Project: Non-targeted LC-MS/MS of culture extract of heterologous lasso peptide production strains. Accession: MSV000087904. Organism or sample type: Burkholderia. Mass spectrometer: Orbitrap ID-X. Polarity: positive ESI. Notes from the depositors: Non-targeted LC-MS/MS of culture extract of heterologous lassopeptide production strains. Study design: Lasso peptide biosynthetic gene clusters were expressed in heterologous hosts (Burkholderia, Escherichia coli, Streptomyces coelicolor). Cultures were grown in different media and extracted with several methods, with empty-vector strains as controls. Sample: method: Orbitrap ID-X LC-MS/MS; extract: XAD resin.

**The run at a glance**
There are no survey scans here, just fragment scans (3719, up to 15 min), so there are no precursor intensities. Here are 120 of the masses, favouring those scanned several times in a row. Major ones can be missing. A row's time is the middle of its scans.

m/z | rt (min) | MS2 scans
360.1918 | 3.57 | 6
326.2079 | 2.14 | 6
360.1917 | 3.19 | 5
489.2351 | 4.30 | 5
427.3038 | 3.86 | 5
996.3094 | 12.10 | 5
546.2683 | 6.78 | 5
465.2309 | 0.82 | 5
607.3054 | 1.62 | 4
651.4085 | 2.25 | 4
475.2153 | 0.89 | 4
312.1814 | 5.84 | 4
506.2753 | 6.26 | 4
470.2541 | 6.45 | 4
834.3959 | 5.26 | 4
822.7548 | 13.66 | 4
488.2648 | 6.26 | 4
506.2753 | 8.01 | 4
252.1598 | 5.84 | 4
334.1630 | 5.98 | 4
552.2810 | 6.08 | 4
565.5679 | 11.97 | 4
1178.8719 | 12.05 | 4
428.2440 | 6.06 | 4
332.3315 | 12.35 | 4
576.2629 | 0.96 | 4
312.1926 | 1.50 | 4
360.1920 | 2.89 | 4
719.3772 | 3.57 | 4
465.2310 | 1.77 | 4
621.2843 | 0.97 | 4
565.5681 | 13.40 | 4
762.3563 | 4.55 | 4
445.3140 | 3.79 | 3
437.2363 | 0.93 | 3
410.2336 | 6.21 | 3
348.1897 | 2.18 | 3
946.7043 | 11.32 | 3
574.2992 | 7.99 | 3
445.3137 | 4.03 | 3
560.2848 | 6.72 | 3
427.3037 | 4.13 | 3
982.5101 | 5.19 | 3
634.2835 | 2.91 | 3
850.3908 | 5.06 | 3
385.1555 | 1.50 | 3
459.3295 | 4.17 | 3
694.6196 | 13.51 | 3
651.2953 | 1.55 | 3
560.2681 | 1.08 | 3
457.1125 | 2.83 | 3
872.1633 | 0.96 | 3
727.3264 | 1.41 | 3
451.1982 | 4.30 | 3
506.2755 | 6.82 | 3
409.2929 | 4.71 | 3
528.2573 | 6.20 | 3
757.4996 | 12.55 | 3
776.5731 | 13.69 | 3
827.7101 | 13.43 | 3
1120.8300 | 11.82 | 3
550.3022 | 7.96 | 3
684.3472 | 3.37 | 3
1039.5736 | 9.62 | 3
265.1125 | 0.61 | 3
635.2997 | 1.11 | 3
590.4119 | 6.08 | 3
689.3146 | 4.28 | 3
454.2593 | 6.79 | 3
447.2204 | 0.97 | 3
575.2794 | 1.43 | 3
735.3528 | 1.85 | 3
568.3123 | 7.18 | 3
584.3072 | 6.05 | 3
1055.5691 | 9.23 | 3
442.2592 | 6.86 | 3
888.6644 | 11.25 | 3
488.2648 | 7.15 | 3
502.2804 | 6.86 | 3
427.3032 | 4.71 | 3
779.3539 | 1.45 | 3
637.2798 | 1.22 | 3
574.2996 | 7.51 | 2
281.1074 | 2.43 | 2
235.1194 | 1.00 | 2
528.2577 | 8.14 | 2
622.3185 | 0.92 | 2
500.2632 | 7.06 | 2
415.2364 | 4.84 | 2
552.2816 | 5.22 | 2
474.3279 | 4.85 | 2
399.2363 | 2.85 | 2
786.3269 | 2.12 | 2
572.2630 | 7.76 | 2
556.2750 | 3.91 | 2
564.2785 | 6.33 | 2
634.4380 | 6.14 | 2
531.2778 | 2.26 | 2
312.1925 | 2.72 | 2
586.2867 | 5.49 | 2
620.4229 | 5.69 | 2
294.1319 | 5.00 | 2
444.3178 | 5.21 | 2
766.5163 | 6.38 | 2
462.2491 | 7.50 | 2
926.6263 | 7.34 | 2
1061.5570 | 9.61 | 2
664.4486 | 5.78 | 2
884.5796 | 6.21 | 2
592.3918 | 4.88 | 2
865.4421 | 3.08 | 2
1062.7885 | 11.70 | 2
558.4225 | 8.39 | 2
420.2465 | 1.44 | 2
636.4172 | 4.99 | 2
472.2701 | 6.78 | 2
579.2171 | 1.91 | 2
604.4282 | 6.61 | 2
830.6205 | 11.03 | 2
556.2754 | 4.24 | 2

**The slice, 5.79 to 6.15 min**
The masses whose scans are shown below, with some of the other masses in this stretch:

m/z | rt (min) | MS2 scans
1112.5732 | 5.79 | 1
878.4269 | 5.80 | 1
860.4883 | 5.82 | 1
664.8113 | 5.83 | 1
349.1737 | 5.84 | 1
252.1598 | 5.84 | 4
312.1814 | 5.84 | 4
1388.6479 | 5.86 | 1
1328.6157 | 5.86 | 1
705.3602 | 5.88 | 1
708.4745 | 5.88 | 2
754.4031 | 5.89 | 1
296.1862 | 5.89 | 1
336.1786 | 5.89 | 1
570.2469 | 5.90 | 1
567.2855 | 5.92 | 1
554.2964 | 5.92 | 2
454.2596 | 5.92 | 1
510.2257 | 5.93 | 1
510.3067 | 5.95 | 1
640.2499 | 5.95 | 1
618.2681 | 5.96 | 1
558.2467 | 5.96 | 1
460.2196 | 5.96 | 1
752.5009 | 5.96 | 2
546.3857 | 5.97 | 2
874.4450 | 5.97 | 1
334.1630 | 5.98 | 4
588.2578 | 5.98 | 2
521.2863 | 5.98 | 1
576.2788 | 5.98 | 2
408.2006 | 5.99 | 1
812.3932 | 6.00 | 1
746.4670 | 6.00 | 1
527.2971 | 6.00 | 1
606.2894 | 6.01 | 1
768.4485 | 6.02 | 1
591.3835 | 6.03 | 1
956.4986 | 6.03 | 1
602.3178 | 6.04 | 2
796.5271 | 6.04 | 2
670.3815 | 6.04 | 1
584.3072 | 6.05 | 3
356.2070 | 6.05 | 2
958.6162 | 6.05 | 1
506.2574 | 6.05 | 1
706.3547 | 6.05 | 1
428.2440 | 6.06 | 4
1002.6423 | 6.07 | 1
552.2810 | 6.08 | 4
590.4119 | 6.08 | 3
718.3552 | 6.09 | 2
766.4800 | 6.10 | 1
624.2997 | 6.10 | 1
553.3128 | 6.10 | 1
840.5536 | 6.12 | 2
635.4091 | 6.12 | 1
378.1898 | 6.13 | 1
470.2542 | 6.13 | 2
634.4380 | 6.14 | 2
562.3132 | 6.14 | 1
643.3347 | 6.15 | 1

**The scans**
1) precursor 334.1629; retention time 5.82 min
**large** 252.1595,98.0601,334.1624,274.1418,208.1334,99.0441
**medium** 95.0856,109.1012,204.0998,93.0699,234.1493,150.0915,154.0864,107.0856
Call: C16H25NNaO5+; most likely C16H25NO5 as [M+Na]+. No structure assigned. Confidence 0.96.
Peaks: m/z 334.1624 C16H25NNaO5+ precursor; m/z 274.1418 C14H21NNaO3+ (C2H4O2 lost); m/z 252.1595 C14H22NO3+ (C2H3NaO2 lost); m/z 234.1493 C14H20NO2+; m/z 208.1334 C12H18NO2+; m/z 204.0998 C10H15NNaO2+; m/z 154.0864 C8H12NO2+; m/z 150.0915 C9H12NO+; m/z 109.1012 C8H13+; m/z 107.0856 C8H11+; m/z 99.0441 C5H7O2+; m/z 98.0601 C5H8NO+; m/z 95.0856 C7H11+; m/z 93.0699 C7H9+

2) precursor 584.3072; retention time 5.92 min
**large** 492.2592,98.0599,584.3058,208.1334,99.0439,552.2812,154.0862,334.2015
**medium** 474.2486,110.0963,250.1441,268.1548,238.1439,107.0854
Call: C29H46NO11+; most likely C29H45NO11 as [M+H]+. No structure assigned. Confidence 0.84.
Peaks: m/z 584.3058 C29H46NO11+ precursor; m/z 552.2812 C28H42NO10+ (CH4O lost); m/z 492.2592 C26H38NO8+ (C3H8O3 lost); m/z 474.2486 C26H36NO7+; m/z 334.2015 C19H28NO4+; m/z 268.1548 C14H22NO4+; m/z 250.1441 C14H20NO3+; m/z 238.1439 C13H20NO3+; m/z 208.1334 C12H18NO2+; m/z 154.0862 C8H12NO2+; m/z 110.0963 C7H12N+; m/z 107.0854 C8H11+; m/z 99.0439 C5H7O2+; m/z 98.0599 C5H8NO+

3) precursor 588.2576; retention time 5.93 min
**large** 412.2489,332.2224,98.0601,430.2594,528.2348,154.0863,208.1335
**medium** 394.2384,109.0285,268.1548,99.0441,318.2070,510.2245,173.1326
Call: C27H43NO11P+; most likely C27H42NO11P as [M+H]+. No structure assigned. Confidence 0.84.
Peaks: m/z 528.2348 C25H39NO9P+ (C2H4O2 lost); m/z 510.2245 C25H37NO8P+ (C2H6O3 lost); m/z 430.2594 C25H36NO5+; m/z 412.2489 C25H34NO4+; m/z 394.2384 C25H32NO3+; m/z 332.2224 C20H30NO3+; m/z 318.2070 C19H28NO3+; m/z 268.1548 C14H22NO4+; m/z 208.1335 C12H18NO2+; m/z 173.1326 C13H17+; m/z 154.0863 C8H12NO2+; m/z 109.0285 C6H5O2+; m/z 99.0441 C5H7O2+; m/z 98.0601 C5H8NO+

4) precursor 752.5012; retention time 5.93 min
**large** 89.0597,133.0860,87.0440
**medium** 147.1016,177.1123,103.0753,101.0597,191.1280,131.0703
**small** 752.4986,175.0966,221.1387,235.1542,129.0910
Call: C34H74NO16+; most likely C34H70O16 as [M+NH4]+. No structure assigned. Confidence 0.82. Class: Organooxygen compounds.
Peaks: m/z 752.4986 C34H74NO16+ precursor; m/z 221.1387 C10H21O5+; m/z 191.1280 C9H19O4+; m/z 177.1123 C8H17O4+; m/z 175.0966 C8H15O4+; m/z 147.1016 C7H15O3+; m/z 131.0703 C6H11O3+; m/z 103.0753 C5H11O2+; m/z 101.0597 C5H9O2+; m/z 89.0597 C4H9O2+; m/z 87.0440 C4H7O2+

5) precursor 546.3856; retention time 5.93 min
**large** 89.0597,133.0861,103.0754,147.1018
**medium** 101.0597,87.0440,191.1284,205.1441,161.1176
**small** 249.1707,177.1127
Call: C25H56NO11+; most likely C25H52O11 as [M+NH4]+. No structure assigned. Confidence 0.88. Class: Organooxygen compounds.
Structure candidates for C25H52O11 [M+NH4]+, most likely first: CC(CO)OCC(C)OCC(C)OCC(C)OCC(C)OCCOCCOCCOCCOCCO (in silico) (0.11); CC(O)COC(C)COC(C)COC(C)COC(C)COCCOCCOCCOCCOCCO (in silico) (0.05); other (0.84)
Peaks: m/z 205.1441 C10H21O4+; m/z 191.1284 C9H19O4+; m/z 161.1176 C8H17O3+; m/z 147.1018 C7H15O3+; m/z 103.0754 C5H11O2+; m/z 101.0597 C5H9O2+; m/z 89.0597 C4H9O2+; m/z 87.0440 C4H7O2+

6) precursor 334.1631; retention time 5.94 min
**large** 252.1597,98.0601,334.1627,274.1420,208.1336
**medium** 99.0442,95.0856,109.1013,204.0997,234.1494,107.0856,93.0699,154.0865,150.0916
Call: C16H25NNaO5+; most likely C16H25NO5 as [M+Na]+. No structure assigned. Confidence 0.96.
Peaks: m/z 334.1627 C16H25NNaO5+ precursor; m/z 274.1420 C14H21NNaO3+ (C2H4O2 lost); m/z 252.1597 C14H22NO3+ (C2H3NaO2 lost); m/z 234.1494 C14H20NO2+; m/z 208.1336 C12H18NO2+; m/z 204.0997 C10H15NNaO2+; m/z 154.0865 C8H12NO2+; m/z 150.0916 C9H12NO+; m/z 109.1013 C8H13+; m/z 107.0856 C8H11+; m/z 99.0442 C5H7O2+; m/z 98.0601 C5H8NO+; m/z 95.0856 C7H11+; m/z 93.0699 C7H9+

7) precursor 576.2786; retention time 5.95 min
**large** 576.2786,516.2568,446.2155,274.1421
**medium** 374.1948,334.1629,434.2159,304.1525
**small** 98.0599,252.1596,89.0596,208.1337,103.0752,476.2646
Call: C28H43NNaO10+; most likely C28H43NO10 as [M+Na]+. No structure assigned. Confidence 1.00.
Peaks: m/z 576.2786 C28H43NNaO10+ precursor; m/z 516.2568 C26H39NNaO8+ (C2H4O2 lost); m/z 476.2646 C26H38NO7+; m/z 446.2155 C22H33NNaO7+; m/z 334.1629 C16H25NNaO5+; m/z 304.1525 C15H23NNaO4+; m/z 274.1421 C14H21NNaO3+; m/z 252.1596 C14H22NO3+; m/z 208.1337 C12H18NO2+; m/z 103.0752 C5H11O2+; m/z 98.0599 C5H8NO+; m/z 89.0596 C4H9O2+

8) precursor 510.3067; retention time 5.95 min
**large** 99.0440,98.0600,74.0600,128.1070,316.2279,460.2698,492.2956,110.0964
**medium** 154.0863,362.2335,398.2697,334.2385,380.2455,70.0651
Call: Composition C27H44NO8+; not identified further. Confidence 1.00.
Peaks: m/z 492.2956 C27H42NO7+ (H2O lost); m/z 460.2698 C26H38NO6+; m/z 398.2697 C25H36NO3+; m/z 362.2335 C21H32NO4+; m/z 334.2385 C20H32NO3+; m/z 316.2279 C20H30NO2+; m/z 154.0863 C8H12NO2+; m/z 128.1070 C7H14NO+; m/z 110.0964 C7H12N+; m/z 99.0440 C5H7O2+; m/z 98.0600 C5H8NO+; m/z 74.0600 C3H8NO+; m/z 70.0651 C4H8N+

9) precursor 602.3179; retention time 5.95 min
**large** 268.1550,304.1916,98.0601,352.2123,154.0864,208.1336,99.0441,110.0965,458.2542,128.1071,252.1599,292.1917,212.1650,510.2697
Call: Composition C29H48NO12+; not identified further. Confidence 0.99.
Peaks: m/z 510.2697 C26H40NO9+ (C3H8O3 lost); m/z 458.2542 C26H36NO6+; m/z 352.2123 C19H30NO5+; m/z 304.1916 C18H26NO3+; m/z 292.1917 C17H26NO3+; m/z 268.1550 C14H22NO4+; m/z 252.1599 C14H22NO3+; m/z 212.1650 C12H22NO2+; m/z 208.1336 C12H18NO2+; m/z 154.0864 C8H12NO2+; m/z 128.1071 C7H14NO+; m/z 110.0965 C7H12N+; m/z 99.0441 C5H7O2+; m/z 98.0601 C5H8NO+

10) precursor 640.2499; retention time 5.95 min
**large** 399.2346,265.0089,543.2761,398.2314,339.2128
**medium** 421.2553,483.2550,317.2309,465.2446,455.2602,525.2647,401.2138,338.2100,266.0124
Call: Best ion formula, uncertain: C30H44KNNaO10+. This ion alone may not settle the call. Confidence 0.81.
Peaks: m/z 483.2550 C23H40NaO9+; m/z 455.2602 C22H40NaO8+; m/z 421.2553 C22H38NaO6+; m/z 401.2138 C18H34NaO8+; m/z 399.2346 C19H36NaO7+

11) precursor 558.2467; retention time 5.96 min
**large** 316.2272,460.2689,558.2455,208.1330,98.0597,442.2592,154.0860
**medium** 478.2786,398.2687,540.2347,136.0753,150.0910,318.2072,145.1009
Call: Best ion formula, uncertain: C28H41KNO8+. This ion alone may not settle the call. Confidence 0.72.
Peaks: m/z 558.2455 C28H41KNO8+ precursor; m/z 540.2347 C28H39KNO7+ (H2O lost); m/z 478.2786 C26H40NO7+ (C2HKO lost); m/z 460.2689 C26H38NO6+ (C2H3KO2 lost); m/z 442.2592 C26H36NO5+; m/z 398.2687 C25H36NO3+; m/z 318.2072 C19H28NO3+; m/z 316.2272 C20H30NO2+; m/z 208.1330 C12H18NO2+; m/z 154.0860 C8H12NO2+; m/z 150.0910 C9H12NO+; m/z 145.1009 C11H13+; m/z 136.0753 C8H10NO+; m/z 98.0597 C5H8NO+

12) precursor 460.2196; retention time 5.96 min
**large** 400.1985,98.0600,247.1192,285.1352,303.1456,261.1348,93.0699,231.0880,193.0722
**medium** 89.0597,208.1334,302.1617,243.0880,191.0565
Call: Precursor loses C2H4O2 to 400.1985. By mass alone: 98.0600 C5H8NO+, 93.0699 C7H9+, 89.0597 C4H9O2+. Candidate ion formulas, none certain: C22H38NO5S2+, score 0.14. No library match.

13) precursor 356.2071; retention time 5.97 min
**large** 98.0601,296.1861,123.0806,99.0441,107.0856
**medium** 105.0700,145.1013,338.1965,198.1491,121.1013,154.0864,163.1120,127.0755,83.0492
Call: Composition C18H30NO6+; not identified further. Confidence 0.93.
Peaks: m/z 338.1965 C18H28NO5+ (H2O lost); m/z 296.1861 C16H26NO4+ (C2H4O2 lost); m/z 198.1491 C11H20NO2+; m/z 163.1120 C11H15O+; m/z 154.0864 C8H12NO2+; m/z 145.1013 C11H13+; m/z 127.0755 C7H11O2+; m/z 123.0806 C8H11O+; m/z 121.1013 C9H13+; m/z 107.0856 C8H11+; m/z 105.0700 C8H9+; m/z 99.0441 C5H7O2+; m/z 98.0601 C5H8NO+; m/z 83.0492 C5H7O+

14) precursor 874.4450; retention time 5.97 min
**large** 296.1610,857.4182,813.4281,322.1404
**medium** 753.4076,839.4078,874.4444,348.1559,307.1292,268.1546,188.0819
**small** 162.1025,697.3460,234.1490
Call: Precursor loses NH3 to 857.4182, H2O + NH3 to 839.4078. Formula: undetermined. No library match.

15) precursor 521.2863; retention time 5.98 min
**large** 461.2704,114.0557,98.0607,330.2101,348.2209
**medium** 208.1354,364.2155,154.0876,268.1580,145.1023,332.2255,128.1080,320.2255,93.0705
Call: By mass alone: 114.0557 C5H8NO2+, 98.0607 C5H8NO+, 93.0705 C7H9+. Formula: undetermined. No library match.

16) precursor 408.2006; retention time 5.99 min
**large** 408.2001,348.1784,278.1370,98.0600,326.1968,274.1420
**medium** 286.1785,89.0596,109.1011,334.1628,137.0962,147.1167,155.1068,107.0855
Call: Precursor loses C2H4O2 to 348.1784. By mass alone: 155.1068 C9H15O2+, 147.1167 C11H15+, 137.0962 C9H13O+, 109.1011 C8H13+, 107.0855 C8H11+, 98.0600 C5H8NO+, 89.0596 C4H9O2+. Candidate ion formulas, none certain: C19H31NNaO7+, score 0.17. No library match.

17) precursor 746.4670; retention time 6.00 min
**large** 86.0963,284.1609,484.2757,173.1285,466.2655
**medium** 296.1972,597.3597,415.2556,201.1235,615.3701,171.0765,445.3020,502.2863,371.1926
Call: By mass alone: 173.1285 C8H17N2O2+, 171.0765 C7H11N2O3+, 86.0963 C5H12N+. Formula: undetermined. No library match.

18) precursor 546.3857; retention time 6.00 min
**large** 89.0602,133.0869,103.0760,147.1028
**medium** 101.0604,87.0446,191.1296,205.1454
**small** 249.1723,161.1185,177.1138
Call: Best ion formula, uncertain: C25H56NO11+. Confidence 0.61. Class: Organooxygen compounds.
Structure candidates for C25H52O11 [M+NH4]+, most likely first: CCCCOCCOCCOCCOCCOCCOCCOCCOCCOCCOCCOC (0.24); other (0.76)
Peaks: m/z 103.0760 C5H11O2+; m/z 101.0604 C5H9O2+; m/z 89.0602 C4H9O2+; m/z 87.0446 C4H7O2+

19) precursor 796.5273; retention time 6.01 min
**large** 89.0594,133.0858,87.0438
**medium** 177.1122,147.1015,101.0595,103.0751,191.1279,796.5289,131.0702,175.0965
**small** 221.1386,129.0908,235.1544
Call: C36H78NO17+; most likely C36H74O17 as [M+NH4]+. No structure assigned. Confidence 0.77.
Peaks: m/z 796.5289 C36H78NO17+ precursor; m/z 221.1386 C10H21O5+; m/z 191.1279 C9H19O4+; m/z 177.1122 C8H17O4+; m/z 175.0965 C8H15O4+; m/z 147.1015 C7H15O3+; m/z 131.0702 C6H11O3+; m/z 103.0751 C5H11O2+; m/z 101.0595 C5H9O2+; m/z 89.0594 C4H9O2+; m/z 87.0438 C4H7O2+

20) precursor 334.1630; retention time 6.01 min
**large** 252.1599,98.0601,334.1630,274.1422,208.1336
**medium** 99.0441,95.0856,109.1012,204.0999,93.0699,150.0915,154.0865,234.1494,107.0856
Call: C16H25NNaO5+; most likely C16H25NO5 as [M+Na]+. No structure assigned. Confidence 0.96.
Peaks: m/z 334.1630 C16H25NNaO5+ precursor; m/z 274.1422 C14H21NNaO3+ (C2H4O2 lost); m/z 252.1599 C14H22NO3+ (C2H3NaO2 lost); m/z 234.1494 C14H20NO2+; m/z 208.1336 C12H18NO2+; m/z 204.0999 C10H15NNaO2+; m/z 154.0865 C8H12NO2+; m/z 150.0915 C9H12NO+; m/z 109.1012 C8H13+; m/z 107.0856 C8H11+; m/z 99.0441 C5H7O2+; m/z 98.0601 C5H8NO+; m/z 95.0856 C7H11+; m/z 93.0699 C7H9+

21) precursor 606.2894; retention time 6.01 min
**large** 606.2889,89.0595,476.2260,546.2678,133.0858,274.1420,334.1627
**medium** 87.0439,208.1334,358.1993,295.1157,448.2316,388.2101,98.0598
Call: Comes out with scan 2, and together they fit one molecule, C29H45NO11, as [M+H]+ there and [M+Na]+ here. So this ion is probably C29H45NNaO11+.
Structure candidates for C29H45NO11 [M+Na]+, most likely first: CC(=O)OCC1(O)C(O)C(C=CC(C)=CCC2OC(C)C(NC(=O)C=CC(C)OC(C)=O)CC2C)OC(C)(O)C1O (0.13); other (0.87)
Peaks: m/z 606.2889 C29H45NNaO11+ precursor; m/z 546.2678 C27H41NNaO9+ (C2H4O2 lost); m/z 476.2260 C23H35NNaO8+; m/z 388.2101 C20H31NNaO5+; m/z 358.1993 C19H29NNaO4+; m/z 334.1627 C16H25NNaO5+; m/z 295.1157 C13H20NaO6+; m/z 274.1420 C14H21NNaO3+; m/z 208.1334 C12H18NO2+; m/z 98.0598 C5H8NO+; m/z 89.0595 C4H9O2+; m/z 87.0439 C4H7O2+

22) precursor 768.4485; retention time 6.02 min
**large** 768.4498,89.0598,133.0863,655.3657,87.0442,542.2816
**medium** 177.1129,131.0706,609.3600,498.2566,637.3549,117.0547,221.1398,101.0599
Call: By mass alone: 131.0706 C6H11O3+, 117.0547 C5H9O3+, 101.0599 C5H9O2+, 89.0598 C4H9O2+, 87.0442 C4H7O2+. Formula: undetermined. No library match.

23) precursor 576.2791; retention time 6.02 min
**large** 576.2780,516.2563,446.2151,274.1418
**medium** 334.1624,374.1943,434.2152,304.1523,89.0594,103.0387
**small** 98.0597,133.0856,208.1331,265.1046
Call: C28H43NNaO10+; most likely C28H43NO10 as [M+Na]+. No structure assigned. Confidence 0.99.
Peaks: m/z 576.2780 C28H43NNaO10+ precursor; m/z 516.2563 C26H39NNaO8+ (C2H4O2 lost); m/z 446.2151 C22H33NNaO7+; m/z 434.2152 C21H33NNaO7+; m/z 374.1943 C19H29NNaO5+; m/z 334.1624 C16H25NNaO5+; m/z 304.1523 C15H23NNaO4+; m/z 274.1418 C14H21NNaO3+; m/z 265.1046 C12H18NaO5+; m/z 208.1331 C12H18NO2+; m/z 103.0387 C4H7O3+; m/z 98.0597 C5H8NO+; m/z 89.0594 C4H9O2+

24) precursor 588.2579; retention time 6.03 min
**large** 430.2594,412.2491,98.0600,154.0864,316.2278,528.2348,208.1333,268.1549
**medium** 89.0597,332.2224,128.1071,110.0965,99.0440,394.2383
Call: C27H43NO11P+; most likely C27H42NO11P as [M+H]+. No structure assigned. Confidence 0.82.
Peaks: m/z 528.2348 C25H39NO9P+ (C2H4O2 lost); m/z 430.2594 C25H36NO5+; m/z 412.2491 C25H34NO4+; m/z 394.2383 C25H32NO3+; m/z 332.2224 C20H30NO3+; m/z 316.2278 C20H30NO2+; m/z 268.1549 C14H22NO4+; m/z 208.1333 C12H18NO2+; m/z 154.0864 C8H12NO2+; m/z 128.1071 C7H14NO+; m/z 110.0965 C7H12N+; m/z 99.0440 C5H7O2+; m/z 98.0600 C5H8NO+; m/z 89.0597 C4H9O2+

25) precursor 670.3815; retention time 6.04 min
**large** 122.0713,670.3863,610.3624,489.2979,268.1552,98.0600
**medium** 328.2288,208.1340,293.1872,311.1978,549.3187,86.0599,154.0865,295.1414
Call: By mass alone: 154.0865 C8H12NO2+, 122.0713 C6H8N3+, 98.0600 C5H8NO+, 86.0599 C4H8NO+. Formula: undetermined. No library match.

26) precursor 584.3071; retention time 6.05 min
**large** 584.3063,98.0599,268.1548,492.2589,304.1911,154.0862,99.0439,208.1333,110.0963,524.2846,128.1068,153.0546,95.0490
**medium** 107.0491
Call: C29H46NO11+; most likely C29H45NO11 as [M+H]+. No structure assigned. Confidence 0.84.
Peaks: m/z 584.3063 C29H46NO11+ precursor; m/z 524.2846 C27H42NO9+ (C2H4O2 lost); m/z 492.2589 C26H38NO8+ (C3H8O3 lost); m/z 304.1911 C18H26NO3+; m/z 268.1548 C14H22NO4+; m/z 208.1333 C12H18NO2+; m/z 154.0862 C8H12NO2+; m/z 153.0546 C8H9O3+; m/z 128.1068 C7H14NO+; m/z 110.0963 C7H12N+; m/z 107.0491 C7H7O+; m/z 99.0439 C5H7O2+; m/z 98.0599 C5H8NO+; m/z 95.0490 C6H7O+

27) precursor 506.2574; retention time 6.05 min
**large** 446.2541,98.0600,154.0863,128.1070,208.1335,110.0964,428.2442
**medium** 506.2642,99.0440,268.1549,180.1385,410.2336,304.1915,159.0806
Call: Best ion formula, uncertain: C27H40NO6S+. Confidence 0.56.
Peaks: m/z 446.2541 C25H36NO6+ (C2H4S lost); m/z 428.2442 C25H34NO5+ (C2H6OS lost); m/z 410.2336 C25H32NO4+; m/z 304.1915 C18H26NO3+; m/z 268.1549 C14H22NO4+; m/z 208.1335 C12H18NO2+; m/z 180.1385 C11H18NO+; m/z 159.0806 C11H11O+; m/z 154.0863 C8H12NO2+; m/z 128.1070 C7H14NO+; m/z 110.0964 C7H12N+; m/z 99.0440 C5H7O2+; m/z 98.0600 C5H8NO+

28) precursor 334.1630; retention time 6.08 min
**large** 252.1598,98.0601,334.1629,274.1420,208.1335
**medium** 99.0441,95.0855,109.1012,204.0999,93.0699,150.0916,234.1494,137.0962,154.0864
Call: C16H25NNaO5+; most likely C16H25NO5 as [M+Na]+. No structure assigned. Confidence 0.96.
Peaks: m/z 334.1629 C16H25NNaO5+ precursor; m/z 274.1420 C14H21NNaO3+ (C2H4O2 lost); m/z 252.1598 C14H22NO3+ (C2H3NaO2 lost); m/z 234.1494 C14H20NO2+; m/z 208.1335 C12H18NO2+; m/z 204.0999 C10H15NNaO2+; m/z 154.0864 C8H12NO2+; m/z 150.0916 C9H12NO+; m/z 137.0962 C9H13O+; m/z 109.1012 C8H13+; m/z 99.0441 C5H7O2+; m/z 98.0601 C5H8NO+; m/z 95.0855 C7H11+; m/z 93.0699 C7H9+

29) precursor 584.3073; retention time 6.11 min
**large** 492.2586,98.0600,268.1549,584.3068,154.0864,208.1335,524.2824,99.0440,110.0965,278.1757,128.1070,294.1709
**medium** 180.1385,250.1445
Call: C29H46NO11+; most likely C29H45NO11 as [M+H]+. No structure assigned. Confidence 0.82.
Peaks: m/z 584.3068 C29H46NO11+ precursor; m/z 492.2586 C26H38NO8+ (C3H8O3 lost); m/z 294.1709 C16H24NO4+; m/z 278.1757 C16H24NO3+; m/z 268.1549 C14H22NO4+; m/z 250.1445 C14H20NO3+; m/z 208.1335 C12H18NO2+; m/z 180.1385 C11H18NO+; m/z 154.0864 C8H12NO2+; m/z 128.1070 C7H14NO+; m/z 110.0965 C7H12N+; m/z 99.0440 C5H7O2+; m/z 98.0600 C5H8NO+

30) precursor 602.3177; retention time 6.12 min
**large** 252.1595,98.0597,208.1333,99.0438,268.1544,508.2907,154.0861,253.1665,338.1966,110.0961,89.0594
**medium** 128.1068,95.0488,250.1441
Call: Best ion formula, uncertain: C29H48NO12+. Confidence 0.81.
Peaks: m/z 508.2907 C27H42NO8+ (C2H6O4 lost); m/z 338.1966 C18H28NO5+; m/z 268.1544 C14H22NO4+; m/z 253.1665 C14H23NO3+•; m/z 252.1595 C14H22NO3+; m/z 250.1441 C14H20NO3+; m/z 208.1333 C12H18NO2+; m/z 154.0861 C8H12NO2+; m/z 128.1068 C7H14NO+; m/z 110.0961 C7H12N+; m/z 99.0438 C5H7O2+; m/z 98.0597 C5H8NO+; m/z 95.0488 C6H7O+; m/z 89.0594 C4H9O2+

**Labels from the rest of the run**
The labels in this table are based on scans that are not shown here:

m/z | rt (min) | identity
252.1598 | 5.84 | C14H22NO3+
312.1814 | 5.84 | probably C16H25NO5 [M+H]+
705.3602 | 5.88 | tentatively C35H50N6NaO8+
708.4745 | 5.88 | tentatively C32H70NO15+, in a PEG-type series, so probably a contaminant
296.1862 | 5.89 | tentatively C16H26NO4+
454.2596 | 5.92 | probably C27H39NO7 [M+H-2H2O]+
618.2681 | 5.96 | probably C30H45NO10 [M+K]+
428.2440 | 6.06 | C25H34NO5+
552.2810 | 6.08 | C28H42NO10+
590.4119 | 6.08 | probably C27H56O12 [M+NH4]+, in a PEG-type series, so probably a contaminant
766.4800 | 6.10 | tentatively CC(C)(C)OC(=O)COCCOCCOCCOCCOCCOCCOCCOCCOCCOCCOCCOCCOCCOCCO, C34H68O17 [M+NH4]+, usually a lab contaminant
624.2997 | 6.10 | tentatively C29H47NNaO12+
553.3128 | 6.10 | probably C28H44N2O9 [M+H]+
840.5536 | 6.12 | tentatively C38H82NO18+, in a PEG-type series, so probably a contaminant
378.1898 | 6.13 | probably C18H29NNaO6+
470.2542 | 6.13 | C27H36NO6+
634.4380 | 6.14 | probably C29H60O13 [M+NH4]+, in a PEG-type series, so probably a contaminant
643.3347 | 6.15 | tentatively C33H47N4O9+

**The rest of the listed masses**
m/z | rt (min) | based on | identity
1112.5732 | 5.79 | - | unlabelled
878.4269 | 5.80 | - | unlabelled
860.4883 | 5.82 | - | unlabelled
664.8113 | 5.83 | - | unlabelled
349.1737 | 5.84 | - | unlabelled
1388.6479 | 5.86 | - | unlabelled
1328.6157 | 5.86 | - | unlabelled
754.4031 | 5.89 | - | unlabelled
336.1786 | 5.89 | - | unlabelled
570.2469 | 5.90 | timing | probably [M+H-H2O]+ of the molecule that gives 588.2578 (C27H42NO11P)
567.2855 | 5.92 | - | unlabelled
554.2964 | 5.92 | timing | probably [M+H]+ of the molecule that gives 576.2788 (C28H43NO10)
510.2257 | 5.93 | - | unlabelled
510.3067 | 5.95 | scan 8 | C27H44NO8+
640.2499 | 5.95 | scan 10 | tentatively C30H44KNNaO10+
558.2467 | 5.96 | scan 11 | tentatively C28H41KNO8+
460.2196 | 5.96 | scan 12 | unlabelled
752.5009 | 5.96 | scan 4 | probably C34H70O16 [M+NH4]+, in a PEG-type series, so probably a contaminant
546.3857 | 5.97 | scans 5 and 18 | probably C25H52O11 [M+NH4]+, in a PEG-type series, so probably a contaminant
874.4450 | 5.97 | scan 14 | unlabelled
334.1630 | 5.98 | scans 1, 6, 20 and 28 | probably C16H25NO5 [M+Na]+
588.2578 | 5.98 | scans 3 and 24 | probably C27H42NO11P [M+H]+
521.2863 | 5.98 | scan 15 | unlabelled
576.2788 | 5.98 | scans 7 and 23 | probably C28H43NO10 [M+Na]+
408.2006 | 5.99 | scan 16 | unlabelled
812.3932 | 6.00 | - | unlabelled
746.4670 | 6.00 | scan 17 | unlabelled
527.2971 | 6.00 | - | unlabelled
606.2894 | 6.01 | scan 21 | tentatively C29H45NNaO11+
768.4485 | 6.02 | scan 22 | unlabelled
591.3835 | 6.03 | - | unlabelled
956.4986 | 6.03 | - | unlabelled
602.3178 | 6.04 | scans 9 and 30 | C29H48NO12+
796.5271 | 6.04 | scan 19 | probably C36H74O17 [M+NH4]+, in a PEG-type series, so probably a contaminant
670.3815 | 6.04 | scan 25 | unlabelled
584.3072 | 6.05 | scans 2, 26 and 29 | probably C29H45NO11 [M+H]+
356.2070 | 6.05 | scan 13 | C18H30NO6+
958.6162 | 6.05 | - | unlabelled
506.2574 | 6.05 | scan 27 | tentatively C27H40NO6S+
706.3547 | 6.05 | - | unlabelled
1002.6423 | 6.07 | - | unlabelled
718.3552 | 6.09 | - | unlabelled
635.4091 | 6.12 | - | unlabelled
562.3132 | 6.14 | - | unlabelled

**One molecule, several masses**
- At 5.98 min, 2 masses probably come from one molecule, C27H42NO11P: 588.2578 [M+H]+ and 570.2469 [M+H-H2O]+.
- At 5.98 min, 2 masses probably come from one molecule, C28H43NO10: 576.2788 [M+Na]+ and 554.2964 [M+H]+.